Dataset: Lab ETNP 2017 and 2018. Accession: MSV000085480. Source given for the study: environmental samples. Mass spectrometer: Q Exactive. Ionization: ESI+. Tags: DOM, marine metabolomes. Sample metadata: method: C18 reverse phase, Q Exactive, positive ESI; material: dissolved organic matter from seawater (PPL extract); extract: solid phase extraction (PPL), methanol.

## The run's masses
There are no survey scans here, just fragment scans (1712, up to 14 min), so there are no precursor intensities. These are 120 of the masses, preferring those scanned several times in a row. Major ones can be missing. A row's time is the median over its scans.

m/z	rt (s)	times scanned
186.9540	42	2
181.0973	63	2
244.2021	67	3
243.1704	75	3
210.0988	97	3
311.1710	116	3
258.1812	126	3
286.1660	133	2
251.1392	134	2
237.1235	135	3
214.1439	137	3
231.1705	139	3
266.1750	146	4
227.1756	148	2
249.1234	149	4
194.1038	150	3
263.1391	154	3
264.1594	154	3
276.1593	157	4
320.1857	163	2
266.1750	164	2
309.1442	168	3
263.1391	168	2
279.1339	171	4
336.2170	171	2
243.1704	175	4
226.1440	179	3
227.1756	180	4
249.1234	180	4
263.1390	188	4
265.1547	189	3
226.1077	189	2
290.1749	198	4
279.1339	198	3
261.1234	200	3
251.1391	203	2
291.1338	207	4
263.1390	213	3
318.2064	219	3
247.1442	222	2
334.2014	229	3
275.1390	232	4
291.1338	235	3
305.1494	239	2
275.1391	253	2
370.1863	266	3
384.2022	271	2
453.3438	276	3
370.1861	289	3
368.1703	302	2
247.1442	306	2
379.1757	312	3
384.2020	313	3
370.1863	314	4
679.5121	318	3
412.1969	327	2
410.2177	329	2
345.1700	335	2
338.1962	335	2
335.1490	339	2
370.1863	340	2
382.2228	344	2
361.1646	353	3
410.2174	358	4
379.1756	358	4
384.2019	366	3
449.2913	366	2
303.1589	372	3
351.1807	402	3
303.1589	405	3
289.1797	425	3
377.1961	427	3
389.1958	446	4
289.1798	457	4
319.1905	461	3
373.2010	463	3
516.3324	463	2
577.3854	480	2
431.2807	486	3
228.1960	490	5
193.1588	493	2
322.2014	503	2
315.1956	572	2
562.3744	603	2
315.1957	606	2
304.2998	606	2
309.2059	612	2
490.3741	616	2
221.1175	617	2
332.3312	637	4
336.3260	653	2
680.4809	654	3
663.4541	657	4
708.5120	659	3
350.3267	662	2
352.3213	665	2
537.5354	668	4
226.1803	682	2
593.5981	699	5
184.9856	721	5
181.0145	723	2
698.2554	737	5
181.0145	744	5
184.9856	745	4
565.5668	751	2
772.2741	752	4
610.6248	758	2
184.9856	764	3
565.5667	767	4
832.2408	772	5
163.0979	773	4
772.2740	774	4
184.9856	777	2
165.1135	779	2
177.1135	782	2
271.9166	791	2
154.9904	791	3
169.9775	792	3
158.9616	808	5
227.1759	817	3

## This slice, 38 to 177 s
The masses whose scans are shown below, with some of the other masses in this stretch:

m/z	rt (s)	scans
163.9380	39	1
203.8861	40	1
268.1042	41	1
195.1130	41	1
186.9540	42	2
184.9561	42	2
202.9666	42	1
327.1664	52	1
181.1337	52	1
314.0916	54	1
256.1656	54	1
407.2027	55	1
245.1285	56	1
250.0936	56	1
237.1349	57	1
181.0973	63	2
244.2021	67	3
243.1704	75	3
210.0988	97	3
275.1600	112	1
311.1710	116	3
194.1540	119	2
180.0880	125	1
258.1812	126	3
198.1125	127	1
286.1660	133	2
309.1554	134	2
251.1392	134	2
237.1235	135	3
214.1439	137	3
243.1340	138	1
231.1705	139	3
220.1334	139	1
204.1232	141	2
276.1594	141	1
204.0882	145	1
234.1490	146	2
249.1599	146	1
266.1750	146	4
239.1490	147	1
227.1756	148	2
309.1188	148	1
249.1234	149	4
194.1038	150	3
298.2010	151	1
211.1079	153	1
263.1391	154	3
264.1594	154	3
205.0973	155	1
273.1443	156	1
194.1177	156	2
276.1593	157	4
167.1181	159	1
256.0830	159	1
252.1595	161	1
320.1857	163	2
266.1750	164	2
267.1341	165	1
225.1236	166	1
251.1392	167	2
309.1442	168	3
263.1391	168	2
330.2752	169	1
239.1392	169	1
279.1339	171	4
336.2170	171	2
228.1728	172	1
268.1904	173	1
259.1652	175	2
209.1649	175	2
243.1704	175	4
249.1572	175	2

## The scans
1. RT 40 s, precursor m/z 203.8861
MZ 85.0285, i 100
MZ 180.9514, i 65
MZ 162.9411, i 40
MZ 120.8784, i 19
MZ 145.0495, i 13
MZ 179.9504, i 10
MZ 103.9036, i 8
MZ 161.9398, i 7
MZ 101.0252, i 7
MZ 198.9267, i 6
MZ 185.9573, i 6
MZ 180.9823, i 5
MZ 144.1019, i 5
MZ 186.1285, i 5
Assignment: No confident formula. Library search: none.

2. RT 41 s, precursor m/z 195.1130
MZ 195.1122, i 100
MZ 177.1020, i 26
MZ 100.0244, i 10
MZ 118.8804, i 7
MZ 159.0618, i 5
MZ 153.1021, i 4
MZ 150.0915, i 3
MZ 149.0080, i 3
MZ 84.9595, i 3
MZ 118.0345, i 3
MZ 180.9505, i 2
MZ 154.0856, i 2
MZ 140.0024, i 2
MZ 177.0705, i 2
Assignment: Ion C10H15N2O2+, likely [M+H]+ of C10H14N2O2; structure open.
Fragment ions:
  m/z 195.1122 precursor
  m/z 177.1020 C10H13N2O+
  m/z 154.0856 C8H12NO2+
  m/z 153.1021 C8H13N2O+
  m/z 150.0915 C9H12NO+

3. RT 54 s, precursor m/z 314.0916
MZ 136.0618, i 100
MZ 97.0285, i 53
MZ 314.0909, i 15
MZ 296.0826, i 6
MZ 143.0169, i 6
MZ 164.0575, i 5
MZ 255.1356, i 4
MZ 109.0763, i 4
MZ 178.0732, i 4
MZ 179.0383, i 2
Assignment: Tentative: 5'-Deoxy-5'-(methylsulfinyl)adenosine (C11H15N5O4S, [M+H]+), CS(=O)CC1OC(n2cnc3c(N)ncnc32)C(O)C1O, or a close isomer.
Fragment ions:
  m/z 314.0909 precursor
  m/z 178.0732 C7H8N5O+
  m/z 164.0575 C6H6N5O+
  m/z 143.0169 C6H7O2S+
  m/z 136.0618 C5H6N5+
  m/z 97.0285 C5H5O2+

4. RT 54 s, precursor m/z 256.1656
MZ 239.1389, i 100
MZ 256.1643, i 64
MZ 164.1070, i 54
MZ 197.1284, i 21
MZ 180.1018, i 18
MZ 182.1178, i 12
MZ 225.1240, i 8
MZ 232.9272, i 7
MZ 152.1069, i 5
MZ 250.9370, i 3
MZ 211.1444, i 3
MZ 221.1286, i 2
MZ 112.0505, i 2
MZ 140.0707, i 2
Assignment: Ion formula C12H22N3O3+; adduct and structure open.
Fragment ions:
  m/z 256.1643 precursor
  m/z 239.1389 C12H19N2O3+
  m/z 225.1240 C11H17N2O3+
  m/z 197.1284 C10H17N2O2+
  m/z 182.1178 C10H16NO2+
  m/z 180.1018 C10H14NO2+
  m/z 164.1070 C10H14NO+
  m/z 152.1069 C9H14NO+

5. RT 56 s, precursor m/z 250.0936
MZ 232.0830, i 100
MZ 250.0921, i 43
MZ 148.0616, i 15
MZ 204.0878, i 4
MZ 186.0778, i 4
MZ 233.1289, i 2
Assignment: Ion C10H12N5O3+, likely [M+H]+ of C10H11N5O3; structure open.
Fragment ions:
  m/z 250.0921 precursor
  m/z 232.0830 C10H10N5O2+
  m/z 204.0878 C9H10N5O+
  m/z 148.0616 C6H6N5+
Chance of each structure for C10H11N5O3 [M+H]+:
  0.08 O=C(O)C(=CCNc1ncnc2nc[nH]c12)CO (in silico)
  0.06 8,5'-Cyclo-2'-deoxyadenosine, Nc1ncnc2c1nc1n2C2CC(O)C(O2)C1O
  0.86 something else

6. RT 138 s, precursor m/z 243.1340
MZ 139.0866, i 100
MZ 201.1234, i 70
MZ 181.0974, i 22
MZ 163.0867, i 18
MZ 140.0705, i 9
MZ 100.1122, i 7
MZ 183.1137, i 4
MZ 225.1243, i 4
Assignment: Ion C11H19N2O4+, likely [M+H]+ of C11H18N2O4; structure open.
Fragment ions:
  m/z 201.1234 C9H17N2O3+
  m/z 183.1137 C9H15N2O2+
  m/z 181.0974 C9H13N2O2+
  m/z 163.0867 C9H11N2O+
  m/z 140.0705 C7H10NO2+
  m/z 139.0866 C7H11N2O+
  m/z 100.1122 C6H14N+

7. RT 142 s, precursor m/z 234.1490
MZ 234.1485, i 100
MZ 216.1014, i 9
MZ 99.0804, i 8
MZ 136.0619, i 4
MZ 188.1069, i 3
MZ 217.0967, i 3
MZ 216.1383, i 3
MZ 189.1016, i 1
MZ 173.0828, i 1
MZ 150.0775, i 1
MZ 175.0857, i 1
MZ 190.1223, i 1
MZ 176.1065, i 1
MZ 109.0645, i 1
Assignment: Best ion formula, uncertain: C14H20NO2+.

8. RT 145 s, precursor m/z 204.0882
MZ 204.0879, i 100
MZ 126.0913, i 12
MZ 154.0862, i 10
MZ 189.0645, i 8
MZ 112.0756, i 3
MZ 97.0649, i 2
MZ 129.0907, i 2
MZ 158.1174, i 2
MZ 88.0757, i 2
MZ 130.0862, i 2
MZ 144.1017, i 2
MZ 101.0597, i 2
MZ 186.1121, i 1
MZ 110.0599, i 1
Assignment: By mass alone: 154.0862 C8H12NO2+, 144.1017 C7H14NO2+, 130.0862 C6H12NO2+, 129.0907 C7H13O2+, 126.0913 C7H12NO+, 112.0756 C6H10NO+, 110.0599 C6H8NO+, 101.0597 C5H9O2+, 97.0649 C6H9O+, 88.0757 C4H10NO+. No confident formula. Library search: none.

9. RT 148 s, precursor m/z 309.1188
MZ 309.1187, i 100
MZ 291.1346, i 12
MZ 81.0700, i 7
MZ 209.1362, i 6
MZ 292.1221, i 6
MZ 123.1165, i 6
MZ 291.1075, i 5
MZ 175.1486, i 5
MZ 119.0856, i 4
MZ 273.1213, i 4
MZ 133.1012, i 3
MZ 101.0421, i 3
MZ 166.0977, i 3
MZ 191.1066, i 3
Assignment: Neutral losses: H2O to 291.1075. By mass alone: 166.0977 C8H12N3O+, 123.1165 C9H15+, 81.0700 C6H9+. No confident formula. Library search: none.

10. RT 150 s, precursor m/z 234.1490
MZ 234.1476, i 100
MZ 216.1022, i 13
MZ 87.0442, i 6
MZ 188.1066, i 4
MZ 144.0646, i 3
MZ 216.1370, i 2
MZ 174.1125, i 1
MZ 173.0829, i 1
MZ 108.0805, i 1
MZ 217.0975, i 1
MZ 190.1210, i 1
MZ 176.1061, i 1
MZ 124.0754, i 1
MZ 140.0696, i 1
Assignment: Ion formula C14H20NO2+; adduct and structure open.

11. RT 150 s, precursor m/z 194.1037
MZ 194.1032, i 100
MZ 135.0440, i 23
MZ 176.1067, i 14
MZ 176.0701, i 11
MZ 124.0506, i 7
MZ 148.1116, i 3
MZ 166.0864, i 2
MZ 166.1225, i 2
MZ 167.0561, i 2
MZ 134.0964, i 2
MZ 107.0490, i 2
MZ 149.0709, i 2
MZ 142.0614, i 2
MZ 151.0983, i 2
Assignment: Best ion formula, uncertain: C8H12N5O+. This spectrum alone may not be enough to confirm it.

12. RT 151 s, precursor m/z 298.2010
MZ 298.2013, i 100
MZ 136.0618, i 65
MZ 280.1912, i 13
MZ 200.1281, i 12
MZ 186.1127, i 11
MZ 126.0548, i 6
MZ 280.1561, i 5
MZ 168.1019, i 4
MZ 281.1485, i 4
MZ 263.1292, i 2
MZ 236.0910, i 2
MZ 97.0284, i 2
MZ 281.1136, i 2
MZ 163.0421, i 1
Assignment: Ion formula C16H28NO4+; adduct and structure open.

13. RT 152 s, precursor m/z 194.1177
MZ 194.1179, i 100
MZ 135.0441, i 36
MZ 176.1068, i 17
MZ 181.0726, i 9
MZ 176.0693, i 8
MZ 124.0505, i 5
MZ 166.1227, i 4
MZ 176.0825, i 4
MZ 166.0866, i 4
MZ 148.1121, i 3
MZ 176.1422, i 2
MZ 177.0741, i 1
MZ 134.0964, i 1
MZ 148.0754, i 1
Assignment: Ion C11H16NO2+, likely [M+H]+ of C11H15NO2; structure open.
Fragment ions:
  m/z 194.1179 precursor
  m/z 176.1068 C11H14NO+
  m/z 176.0825 C11H12O2+•
  m/z 166.1227 C10H16NO+
  m/z 166.0866 C9H12NO2+
  m/z 148.1121 C10H14N+
  m/z 135.0441 C8H7O2+

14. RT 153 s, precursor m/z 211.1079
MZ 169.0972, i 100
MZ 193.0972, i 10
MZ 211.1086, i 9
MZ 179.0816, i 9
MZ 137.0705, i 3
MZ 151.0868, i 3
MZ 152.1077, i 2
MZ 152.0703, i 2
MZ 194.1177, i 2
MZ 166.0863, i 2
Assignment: Ion formula C10H15N2O3+; adduct and structure open.
Fragment ions:
  m/z 211.1086 precursor
  m/z 193.0972 C10H13N2O2+
  m/z 179.0816 C9H11N2O2+
  m/z 169.0972 C8H13N2O2+

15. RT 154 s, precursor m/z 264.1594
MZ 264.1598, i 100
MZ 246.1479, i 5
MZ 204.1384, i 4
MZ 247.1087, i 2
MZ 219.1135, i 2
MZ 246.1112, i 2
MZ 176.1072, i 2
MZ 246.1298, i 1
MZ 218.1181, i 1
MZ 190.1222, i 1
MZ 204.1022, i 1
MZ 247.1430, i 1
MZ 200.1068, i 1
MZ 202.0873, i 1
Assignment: Ion C15H22NO3+, likely [M+H]+ of C15H21NO3; structure open.

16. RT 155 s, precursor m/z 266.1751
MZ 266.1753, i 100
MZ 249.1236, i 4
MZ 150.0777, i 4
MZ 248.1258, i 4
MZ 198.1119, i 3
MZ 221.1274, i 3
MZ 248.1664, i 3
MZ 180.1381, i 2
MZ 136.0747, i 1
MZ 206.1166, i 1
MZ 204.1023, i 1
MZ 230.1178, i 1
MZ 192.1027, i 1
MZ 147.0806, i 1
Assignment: Ion C15H24NO3+, likely [M+H]+ of C15H23NO3; structure open.

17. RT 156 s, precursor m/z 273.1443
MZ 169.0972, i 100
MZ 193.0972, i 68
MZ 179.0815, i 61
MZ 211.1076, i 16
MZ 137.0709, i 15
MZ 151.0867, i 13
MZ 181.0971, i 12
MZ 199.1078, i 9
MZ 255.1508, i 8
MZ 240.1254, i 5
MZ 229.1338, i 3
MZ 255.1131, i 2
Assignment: Ion C12H21N2O5+, likely [M+H]+ of C12H20N2O5; structure open.
Fragment ions:
  m/z 211.1076 C10H15N2O3+
  m/z 199.1078 C9H15N2O3+
  m/z 193.0972 C10H13N2O2+
  m/z 181.0971 C9H13N2O2+
  m/z 179.0815 C9H11N2O2+
  m/z 169.0972 C8H13N2O2+
  m/z 151.0867 C8H11N2O+
  m/z 137.0709 C7H9N2O+

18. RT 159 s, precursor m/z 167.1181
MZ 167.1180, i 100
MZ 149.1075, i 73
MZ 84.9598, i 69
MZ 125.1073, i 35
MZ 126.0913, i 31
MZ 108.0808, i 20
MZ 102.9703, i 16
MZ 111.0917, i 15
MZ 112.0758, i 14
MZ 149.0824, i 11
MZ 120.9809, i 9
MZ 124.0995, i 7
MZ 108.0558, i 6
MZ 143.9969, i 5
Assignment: Ion formula C9H15N2O+; adduct and structure open.
Fragment ions:
  m/z 167.1180 precursor
  m/z 149.1075 C9H13N2+
  m/z 126.0913 C7H12NO+
  m/z 125.1073 C7H13N2+
  m/z 112.0758 C6H10NO+
  m/z 111.0917 C6H11N2+
  m/z 108.0808 C7H10N+

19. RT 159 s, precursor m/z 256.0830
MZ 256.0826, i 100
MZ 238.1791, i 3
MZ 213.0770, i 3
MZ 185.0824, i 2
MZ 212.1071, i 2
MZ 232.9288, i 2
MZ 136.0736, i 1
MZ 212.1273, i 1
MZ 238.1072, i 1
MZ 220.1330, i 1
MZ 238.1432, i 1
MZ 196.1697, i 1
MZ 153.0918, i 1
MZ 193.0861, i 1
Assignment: Neutral losses: HNCO to 213.0770. No confident formula. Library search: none.

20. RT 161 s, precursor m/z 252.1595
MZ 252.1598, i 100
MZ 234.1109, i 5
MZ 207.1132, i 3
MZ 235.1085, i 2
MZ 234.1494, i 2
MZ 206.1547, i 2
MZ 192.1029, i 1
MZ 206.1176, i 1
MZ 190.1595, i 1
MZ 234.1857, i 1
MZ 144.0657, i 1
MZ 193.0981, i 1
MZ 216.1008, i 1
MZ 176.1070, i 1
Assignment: Best ion formula, uncertain: C14H22NO3+.

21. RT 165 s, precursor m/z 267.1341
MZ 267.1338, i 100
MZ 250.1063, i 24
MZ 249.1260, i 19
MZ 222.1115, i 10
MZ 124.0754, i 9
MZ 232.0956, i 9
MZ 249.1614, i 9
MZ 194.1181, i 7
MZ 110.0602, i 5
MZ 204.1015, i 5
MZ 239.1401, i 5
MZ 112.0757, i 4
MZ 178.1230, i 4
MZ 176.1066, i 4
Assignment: Ion formula C13H19N2O4+; adduct and structure open.

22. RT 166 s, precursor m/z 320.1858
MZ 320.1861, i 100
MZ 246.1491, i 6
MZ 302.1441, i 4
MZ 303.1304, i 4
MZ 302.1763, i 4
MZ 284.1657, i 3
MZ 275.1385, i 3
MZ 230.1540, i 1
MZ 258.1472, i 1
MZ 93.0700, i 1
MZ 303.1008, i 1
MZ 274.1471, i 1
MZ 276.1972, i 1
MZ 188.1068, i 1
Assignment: Ion formula C18H26NO4+; adduct and structure open. This scan alone may not settle the call.

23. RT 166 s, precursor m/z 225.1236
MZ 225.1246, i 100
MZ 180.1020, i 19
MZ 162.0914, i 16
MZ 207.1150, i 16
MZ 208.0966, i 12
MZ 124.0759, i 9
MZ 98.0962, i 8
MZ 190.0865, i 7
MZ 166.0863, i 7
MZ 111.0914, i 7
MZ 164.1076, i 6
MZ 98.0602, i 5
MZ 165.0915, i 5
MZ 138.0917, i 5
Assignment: Ion C11H17N2O3+, likely [M+H]+ of C11H16N2O3; structure open.
Fragment ions:
  m/z 225.1246 precursor
  m/z 208.0966 C11H14NO3+
  m/z 190.0865 C11H12NO2+
  m/z 180.1020 C10H14NO2+
  m/z 166.0863 C9H12NO2+
  m/z 165.0915 C10H13O2+
  m/z 164.1076 C10H14NO+
  m/z 162.0914 C10H12NO+
  m/z 138.0917 C8H12NO+
  m/z 124.0759 C7H10NO+
  m/z 111.0914 C6H11N2+
  m/z 98.0962 C6H12N+
  m/z 98.0602 C5H8NO+

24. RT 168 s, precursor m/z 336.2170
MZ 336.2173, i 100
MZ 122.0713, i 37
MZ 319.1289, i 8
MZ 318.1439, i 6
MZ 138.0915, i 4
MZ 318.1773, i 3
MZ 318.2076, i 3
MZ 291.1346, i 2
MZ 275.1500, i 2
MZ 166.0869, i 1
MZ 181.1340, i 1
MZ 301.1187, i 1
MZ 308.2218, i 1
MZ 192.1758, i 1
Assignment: By mass alone: 138.0915 C8H12NO+, 122.0713 C6H8N3+. No confident formula. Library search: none.

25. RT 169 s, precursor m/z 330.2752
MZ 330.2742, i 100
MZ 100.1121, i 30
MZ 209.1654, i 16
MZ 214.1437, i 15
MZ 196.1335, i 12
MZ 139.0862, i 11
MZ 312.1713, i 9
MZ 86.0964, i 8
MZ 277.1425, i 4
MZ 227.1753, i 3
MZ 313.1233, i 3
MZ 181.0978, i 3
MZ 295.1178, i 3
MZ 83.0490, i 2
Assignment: Ion C17H36N3O3+, likely [M+H]+ of C17H35N3O3; structure open.
Fragment ions:
  m/z 330.2742 precursor
  m/z 227.1753 C12H23N2O2+
  m/z 214.1437 C11H20NO3+
  m/z 181.0978 C9H13N2O2+
  m/z 139.0862 C7H11N2O+
  m/z 100.1121 C6H14N+
  m/z 86.0964 C5H12N+
  m/z 83.0490 C5H7O+

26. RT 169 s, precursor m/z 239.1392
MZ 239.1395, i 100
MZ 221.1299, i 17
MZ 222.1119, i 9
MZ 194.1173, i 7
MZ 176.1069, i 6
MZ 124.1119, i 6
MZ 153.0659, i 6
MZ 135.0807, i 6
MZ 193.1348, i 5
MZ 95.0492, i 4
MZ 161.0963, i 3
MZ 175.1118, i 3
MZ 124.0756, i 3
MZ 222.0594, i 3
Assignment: Ion formula C12H19N2O3+; adduct and structure open.
Fragment ions:
  m/z 239.1395 precursor
  m/z 222.1119 C12H16NO3+
  m/z 194.1173 C11H16NO2+
  m/z 176.1069 C11H14NO+
  m/z 161.0963 C11H13O+
  m/z 153.0659 C7H9N2O2+
  m/z 135.0807 C9H11O+
  m/z 124.1119 C8H14N+
  m/z 124.0756 C7H10NO+
  m/z 95.0492 C6H7O+

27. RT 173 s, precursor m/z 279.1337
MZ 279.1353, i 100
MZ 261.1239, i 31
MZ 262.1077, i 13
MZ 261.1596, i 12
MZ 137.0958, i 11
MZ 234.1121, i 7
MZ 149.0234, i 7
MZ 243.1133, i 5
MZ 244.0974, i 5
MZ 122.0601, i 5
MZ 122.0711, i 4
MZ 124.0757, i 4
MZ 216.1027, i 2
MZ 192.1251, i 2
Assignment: Best ion formula, uncertain: C14H19N2O4+.
Fragment ions:
  m/z 279.1353 precursor
  m/z 262.1077 C14H16NO4+
  m/z 261.1239 C14H17N2O3+
  m/z 244.0974 C14H14NO3+
  m/z 243.1133 C14H15N2O2+
  m/z 234.1121 C13H16NO3+
  m/z 216.1027 C13H14NO2+
  m/z 149.0234 C8H5O3+
  m/z 137.0958 C9H13O+
  m/z 124.0757 C7H10NO+
  m/z 122.0601 C7H8NO+

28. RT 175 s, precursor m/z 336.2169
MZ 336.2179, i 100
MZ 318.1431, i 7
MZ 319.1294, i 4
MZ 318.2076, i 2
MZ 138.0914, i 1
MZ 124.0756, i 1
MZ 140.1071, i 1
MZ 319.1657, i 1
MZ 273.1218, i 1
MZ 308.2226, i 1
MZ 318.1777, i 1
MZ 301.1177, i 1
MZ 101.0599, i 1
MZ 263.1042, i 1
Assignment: Neutral losses: CO to 308.2226. By mass alone: 140.1071 C8H14NO+, 138.0914 C8H12NO+, 124.0756 C7H10NO+, 101.0599 C5H9O2+. No confident formula. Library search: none.

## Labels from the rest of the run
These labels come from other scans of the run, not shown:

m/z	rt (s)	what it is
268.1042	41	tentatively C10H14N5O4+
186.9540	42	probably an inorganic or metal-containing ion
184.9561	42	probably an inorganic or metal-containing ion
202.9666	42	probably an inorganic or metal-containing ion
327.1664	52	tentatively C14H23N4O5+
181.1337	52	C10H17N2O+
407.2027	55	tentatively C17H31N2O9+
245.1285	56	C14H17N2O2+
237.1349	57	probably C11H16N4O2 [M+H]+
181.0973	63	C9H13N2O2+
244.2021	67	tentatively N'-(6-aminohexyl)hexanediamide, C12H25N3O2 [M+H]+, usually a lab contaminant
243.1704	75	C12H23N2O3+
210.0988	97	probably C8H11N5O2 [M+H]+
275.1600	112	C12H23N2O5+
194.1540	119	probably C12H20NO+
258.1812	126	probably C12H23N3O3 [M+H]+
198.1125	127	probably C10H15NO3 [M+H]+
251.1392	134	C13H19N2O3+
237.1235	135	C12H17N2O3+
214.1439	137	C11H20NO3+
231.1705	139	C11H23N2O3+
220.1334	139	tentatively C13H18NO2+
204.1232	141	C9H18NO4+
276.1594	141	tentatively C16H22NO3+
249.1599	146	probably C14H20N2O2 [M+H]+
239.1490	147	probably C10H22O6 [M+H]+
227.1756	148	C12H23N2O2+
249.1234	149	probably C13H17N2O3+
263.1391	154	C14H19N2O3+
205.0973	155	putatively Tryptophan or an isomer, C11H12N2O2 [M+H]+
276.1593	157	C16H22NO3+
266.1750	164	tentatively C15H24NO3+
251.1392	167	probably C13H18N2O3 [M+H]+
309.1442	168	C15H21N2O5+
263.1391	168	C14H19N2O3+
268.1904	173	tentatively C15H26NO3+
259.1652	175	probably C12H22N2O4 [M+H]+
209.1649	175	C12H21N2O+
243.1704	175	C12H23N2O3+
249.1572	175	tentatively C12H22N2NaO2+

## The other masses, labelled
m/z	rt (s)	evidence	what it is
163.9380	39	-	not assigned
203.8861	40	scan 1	not assigned
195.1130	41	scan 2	probably C10H14N2O2 [M+H]+
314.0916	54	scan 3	tentatively 5'-Deoxy-5'-(methylsulfinyl)adenosine or an isomer, C11H15N5O4S [M+H]+
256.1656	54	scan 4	C12H22N3O3+
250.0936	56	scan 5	probably C10H11N5O3 [M+H]+
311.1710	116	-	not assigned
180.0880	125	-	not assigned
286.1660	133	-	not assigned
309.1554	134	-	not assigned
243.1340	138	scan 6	probably C11H18N2O4 [M+H]+
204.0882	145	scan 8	not assigned
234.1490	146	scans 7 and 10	tentatively C14H20NO2+
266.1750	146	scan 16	probably C15H23NO3 [M+H]+
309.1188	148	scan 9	not assigned
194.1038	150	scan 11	tentatively C8H12N5O+
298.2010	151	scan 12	probably C16H28NO4+
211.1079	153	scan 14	C10H15N2O3+
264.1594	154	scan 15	probably C15H21NO3 [M+H]+
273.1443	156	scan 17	probably C12H20N2O5 [M+H]+
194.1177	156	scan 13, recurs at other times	probably C11H15NO2 [M+H]+ (perhaps background, or a peak's tail)
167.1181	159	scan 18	C9H15N2O+
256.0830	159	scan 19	not assigned
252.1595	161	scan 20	tentatively C14H22NO3+
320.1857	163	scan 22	probably C18H26NO4+
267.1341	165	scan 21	probably C13H19N2O4+
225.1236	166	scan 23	probably C11H16N2O3 [M+H]+
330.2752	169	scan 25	probably C17H35N3O3 [M+H]+
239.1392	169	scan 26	C12H19N2O3+
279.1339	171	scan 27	tentatively C14H19N2O4+
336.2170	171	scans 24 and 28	not assigned
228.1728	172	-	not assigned